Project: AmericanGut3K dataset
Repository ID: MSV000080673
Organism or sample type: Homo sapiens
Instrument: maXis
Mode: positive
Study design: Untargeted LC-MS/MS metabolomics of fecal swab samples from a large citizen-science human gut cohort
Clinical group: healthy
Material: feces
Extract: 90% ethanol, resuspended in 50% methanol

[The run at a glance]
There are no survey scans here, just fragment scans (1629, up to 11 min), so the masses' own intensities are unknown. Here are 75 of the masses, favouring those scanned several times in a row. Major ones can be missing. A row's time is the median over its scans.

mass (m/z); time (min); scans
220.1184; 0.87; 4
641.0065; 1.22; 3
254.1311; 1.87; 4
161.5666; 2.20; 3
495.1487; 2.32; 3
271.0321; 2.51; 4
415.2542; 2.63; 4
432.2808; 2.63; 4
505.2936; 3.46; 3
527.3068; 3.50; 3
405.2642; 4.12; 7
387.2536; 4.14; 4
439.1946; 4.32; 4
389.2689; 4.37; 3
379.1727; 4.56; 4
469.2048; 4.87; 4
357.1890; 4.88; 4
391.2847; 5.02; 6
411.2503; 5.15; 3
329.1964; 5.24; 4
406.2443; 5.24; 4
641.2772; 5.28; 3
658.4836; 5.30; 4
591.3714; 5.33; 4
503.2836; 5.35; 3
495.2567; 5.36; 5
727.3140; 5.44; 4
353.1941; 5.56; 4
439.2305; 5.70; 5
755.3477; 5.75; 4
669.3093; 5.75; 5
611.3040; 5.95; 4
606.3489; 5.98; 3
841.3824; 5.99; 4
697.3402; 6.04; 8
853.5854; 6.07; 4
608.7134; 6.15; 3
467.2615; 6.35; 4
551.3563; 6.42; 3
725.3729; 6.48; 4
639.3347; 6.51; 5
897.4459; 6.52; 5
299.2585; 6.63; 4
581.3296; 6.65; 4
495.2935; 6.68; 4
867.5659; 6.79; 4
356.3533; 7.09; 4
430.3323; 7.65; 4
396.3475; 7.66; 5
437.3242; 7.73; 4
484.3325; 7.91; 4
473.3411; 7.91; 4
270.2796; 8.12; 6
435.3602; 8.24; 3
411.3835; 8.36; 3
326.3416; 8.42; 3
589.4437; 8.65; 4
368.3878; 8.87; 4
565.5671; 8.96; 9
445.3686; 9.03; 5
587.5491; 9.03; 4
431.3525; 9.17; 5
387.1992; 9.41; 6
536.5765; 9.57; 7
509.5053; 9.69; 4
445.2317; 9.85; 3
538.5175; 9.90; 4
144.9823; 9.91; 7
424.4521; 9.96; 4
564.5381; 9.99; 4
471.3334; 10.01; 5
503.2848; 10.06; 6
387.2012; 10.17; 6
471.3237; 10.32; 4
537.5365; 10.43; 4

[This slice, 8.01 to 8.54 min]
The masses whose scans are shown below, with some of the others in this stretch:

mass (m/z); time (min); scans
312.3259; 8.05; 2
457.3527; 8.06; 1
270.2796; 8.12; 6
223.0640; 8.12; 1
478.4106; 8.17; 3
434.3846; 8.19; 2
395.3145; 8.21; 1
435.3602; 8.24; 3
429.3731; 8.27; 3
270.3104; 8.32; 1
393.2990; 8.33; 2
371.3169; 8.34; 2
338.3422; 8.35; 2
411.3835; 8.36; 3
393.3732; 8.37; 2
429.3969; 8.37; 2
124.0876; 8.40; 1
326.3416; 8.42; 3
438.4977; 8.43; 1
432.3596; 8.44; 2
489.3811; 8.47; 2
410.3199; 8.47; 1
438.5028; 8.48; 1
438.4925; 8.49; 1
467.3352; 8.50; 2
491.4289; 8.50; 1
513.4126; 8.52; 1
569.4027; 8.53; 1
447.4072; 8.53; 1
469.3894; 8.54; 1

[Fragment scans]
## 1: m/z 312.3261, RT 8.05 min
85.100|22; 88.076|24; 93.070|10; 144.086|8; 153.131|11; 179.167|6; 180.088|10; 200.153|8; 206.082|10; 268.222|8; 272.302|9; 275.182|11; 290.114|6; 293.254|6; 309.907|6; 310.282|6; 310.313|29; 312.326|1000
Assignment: Best ion formula, uncertain: C20H42NO+.

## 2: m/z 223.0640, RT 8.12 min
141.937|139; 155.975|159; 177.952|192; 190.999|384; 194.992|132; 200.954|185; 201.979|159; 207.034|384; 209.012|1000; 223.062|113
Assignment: Probably not a sample metabolite as such: iron adduct ion, FeC7H19O4+. (p = 0.79)

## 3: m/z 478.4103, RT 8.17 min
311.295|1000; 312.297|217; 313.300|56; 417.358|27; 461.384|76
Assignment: Ion formula C26H56NO6+; adduct and structure open. Some main peaks are unassigned, so the spectrum may be mixed.

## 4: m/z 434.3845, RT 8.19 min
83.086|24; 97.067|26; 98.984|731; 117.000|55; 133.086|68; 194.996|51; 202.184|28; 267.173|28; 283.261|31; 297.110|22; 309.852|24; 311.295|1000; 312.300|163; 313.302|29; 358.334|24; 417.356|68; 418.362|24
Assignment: Best ion formula, uncertain: C24H52NO5+. This scan alone may not settle the call. Some main peaks are unassigned, so the spectrum may be mixed.

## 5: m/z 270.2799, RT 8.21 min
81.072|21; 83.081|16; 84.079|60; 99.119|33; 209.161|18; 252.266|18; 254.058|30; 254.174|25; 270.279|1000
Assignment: Ion formula C17H36NO+; adduct and structure open. This scan alone may not settle the call.

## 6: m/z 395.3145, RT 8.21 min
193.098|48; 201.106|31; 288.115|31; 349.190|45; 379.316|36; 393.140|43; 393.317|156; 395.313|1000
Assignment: Best ion formula, uncertain: C24H43O4+. This scan alone may not settle the call.

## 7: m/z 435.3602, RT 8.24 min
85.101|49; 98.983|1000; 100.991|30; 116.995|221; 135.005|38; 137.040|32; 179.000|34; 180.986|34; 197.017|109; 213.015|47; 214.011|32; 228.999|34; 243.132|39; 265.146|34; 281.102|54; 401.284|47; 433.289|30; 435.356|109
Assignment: [M+H]+ of C24H51O4P; a weak lead is Tris(2-ethylhexyl)phosphate, CCCCC(CC)COP(=O)(OCC(CC)CCCC)OCC(CC)CCCC or something close to it. (p = 0.55). Class: Organic phosphoric acids and derivatives. This scan alone may not settle the call.
Assigned peaks: 85.101 = C6H13+; 98.983 = H4O4P+; 435.356 = precursor
Ranked candidates for C24H51O4P [M+H]+: 0.31 Tris(2-ethylhexyl)phosphate, CCCCC(CC)COP(=O)(OCC(CC)CCCC)OCC(CC)CCCC; 0.03 trioctyl phosphate, CCCCCCCCOP(=O)(OCCCCCCCC)OCCCCCCCC; 0.03 didodecyl hydrogen phosphate, CCCCCCCCCCCCOP(=O)(O)OCCCCCCCCCCCC; 0.63 other

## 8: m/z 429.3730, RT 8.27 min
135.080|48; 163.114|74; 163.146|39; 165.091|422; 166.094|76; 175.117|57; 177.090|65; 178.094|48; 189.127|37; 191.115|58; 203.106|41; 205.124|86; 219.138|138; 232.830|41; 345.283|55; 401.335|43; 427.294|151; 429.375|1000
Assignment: No confident match or formula.

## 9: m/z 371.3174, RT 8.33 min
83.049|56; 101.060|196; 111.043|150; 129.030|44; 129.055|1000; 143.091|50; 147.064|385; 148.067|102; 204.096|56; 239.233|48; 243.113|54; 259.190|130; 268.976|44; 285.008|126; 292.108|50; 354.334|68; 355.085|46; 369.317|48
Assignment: Tentatively Di(2-ethylhexyl) adipate, CCCCC(CC)COC(=O)CCCCC(=O)OCC(CC)CCCC (C22H42O4, [M+H]+). (p = 0.51). Class: Fatty Acyls. This scan alone may not settle the call.
Assigned peaks: 83.049 = C5H7O+; 101.060 = C5H9O2+; 129.055 = C6H9O3+; 147.064 = C6H11O4+; 259.190 = C14H27O4+
Ranked candidates for C22H42O4 [M+H]+: 0.51 Di(2-ethylhexyl) adipate, CCCCC(CC)COC(=O)CCCCC(=O)OCC(CC)CCCC; 0.07 Dioctyl adipate, CCCCCCCCOC(=O)CCCCC(=O)OCCCCCCCC; 0.03 dioctan-2-yl hexanedioate, CCCCCCC(C)OC(=O)CCCCC(=O)OC(C)CCCCCC; 0.39 other

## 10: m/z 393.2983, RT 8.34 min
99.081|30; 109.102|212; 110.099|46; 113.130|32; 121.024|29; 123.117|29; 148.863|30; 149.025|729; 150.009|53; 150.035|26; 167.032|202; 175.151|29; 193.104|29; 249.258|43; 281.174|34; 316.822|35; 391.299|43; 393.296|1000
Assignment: Comes out with scan 9, and together they fit one molecule, C22H42O4, as [M+H]+ there and [M+Na]+ here. Without that clue: Best ion formula, uncertain: C24H41O4+. This scan alone may not settle the call.

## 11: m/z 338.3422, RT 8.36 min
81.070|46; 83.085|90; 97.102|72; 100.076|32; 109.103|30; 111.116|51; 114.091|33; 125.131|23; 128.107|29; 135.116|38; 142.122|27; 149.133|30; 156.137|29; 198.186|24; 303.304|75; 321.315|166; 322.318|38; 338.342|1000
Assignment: Tentatively the lipid FA 22:1 amide (C22H43NO, [M+H]+). (p = 0.50).
Assigned peaks: 81.070 = C6H9+; 83.085 = C6H11+; 97.102 = C7H13+; 100.076 = C5H10NO+; 111.116 = C8H15+; 114.091 = C6H12NO+; 125.131 = C9H17+; 128.107 = C7H14NO+; 135.116 = C10H15+; 142.122 = C8H16NO+; 156.137 = C9H18NO+; 303.304 = C22H39+; 321.315 = C22H41O+; 338.342 = precursor

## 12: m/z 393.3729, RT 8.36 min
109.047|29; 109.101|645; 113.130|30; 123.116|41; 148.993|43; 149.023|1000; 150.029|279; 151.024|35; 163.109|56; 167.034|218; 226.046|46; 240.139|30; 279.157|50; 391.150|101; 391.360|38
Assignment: Best ion formula, uncertain: C26H49O2+. This scan alone may not settle the call. Some main peaks are unassigned, so the spectrum may be mixed.

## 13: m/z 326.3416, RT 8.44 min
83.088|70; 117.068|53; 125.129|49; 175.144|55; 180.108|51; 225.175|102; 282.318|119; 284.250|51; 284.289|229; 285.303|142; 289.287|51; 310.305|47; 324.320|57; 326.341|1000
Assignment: Ion formula C21H44NO+; adduct and structure open. This scan alone may not settle the call.

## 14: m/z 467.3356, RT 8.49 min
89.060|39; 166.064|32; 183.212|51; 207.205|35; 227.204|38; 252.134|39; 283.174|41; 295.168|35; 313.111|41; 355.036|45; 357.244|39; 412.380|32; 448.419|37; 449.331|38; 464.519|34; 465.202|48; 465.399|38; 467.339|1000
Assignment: Best ion formula, uncertain: C27H47O6+. This scan alone may not settle the call.

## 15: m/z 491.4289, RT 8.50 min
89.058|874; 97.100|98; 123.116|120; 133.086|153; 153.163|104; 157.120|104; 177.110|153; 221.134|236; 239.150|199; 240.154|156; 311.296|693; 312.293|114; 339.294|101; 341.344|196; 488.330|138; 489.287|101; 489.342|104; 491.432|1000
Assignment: Ion formula C28H59O6+; adduct and structure open. This scan alone may not settle the call.

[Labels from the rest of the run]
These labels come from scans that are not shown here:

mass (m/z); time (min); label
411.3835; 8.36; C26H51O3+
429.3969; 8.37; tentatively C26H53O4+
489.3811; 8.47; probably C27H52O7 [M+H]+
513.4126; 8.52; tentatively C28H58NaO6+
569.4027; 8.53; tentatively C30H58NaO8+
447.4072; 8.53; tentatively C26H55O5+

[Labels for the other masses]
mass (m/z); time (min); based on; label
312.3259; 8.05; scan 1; tentatively C20H42NO+
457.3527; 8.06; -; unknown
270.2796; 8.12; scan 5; probably C17H36NO+
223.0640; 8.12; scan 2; probably an iron adduct ion
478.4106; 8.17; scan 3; probably C26H56NO6+ (the spectrum may be mixed)
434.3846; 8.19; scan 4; tentatively C24H52NO5+ (the spectrum may be mixed)
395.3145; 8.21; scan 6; tentatively C24H43O4+
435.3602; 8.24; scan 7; tentatively Tris(2-ethylhexyl)phosphate or an isomer, C24H51O4P [M+H]+, usually a lab contaminant
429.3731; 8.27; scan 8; unknown
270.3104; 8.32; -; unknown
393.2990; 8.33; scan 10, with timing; tentatively C24H41O4+, though it may just be [M+Na]+ of the molecule that gives 371.3169 (tentatively Di(2-ethylhexyl) adipate), usually a lab contaminant
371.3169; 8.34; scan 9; tentatively Di(2-ethylhexyl) adipate, C22H42O4 [M+H]+, usually a lab contaminant
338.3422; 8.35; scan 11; tentatively FA 22:1 amide, C22H43NO [M+H]+, usually a lab contaminant
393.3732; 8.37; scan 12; tentatively C26H49O2+ (the spectrum may be mixed)
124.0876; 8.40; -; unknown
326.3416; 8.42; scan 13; probably C21H44NO+
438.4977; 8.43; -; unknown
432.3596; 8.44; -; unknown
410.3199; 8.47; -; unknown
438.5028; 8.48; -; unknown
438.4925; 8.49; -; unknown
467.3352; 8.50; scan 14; tentatively C27H47O6+
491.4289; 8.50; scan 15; probably C28H59O6+
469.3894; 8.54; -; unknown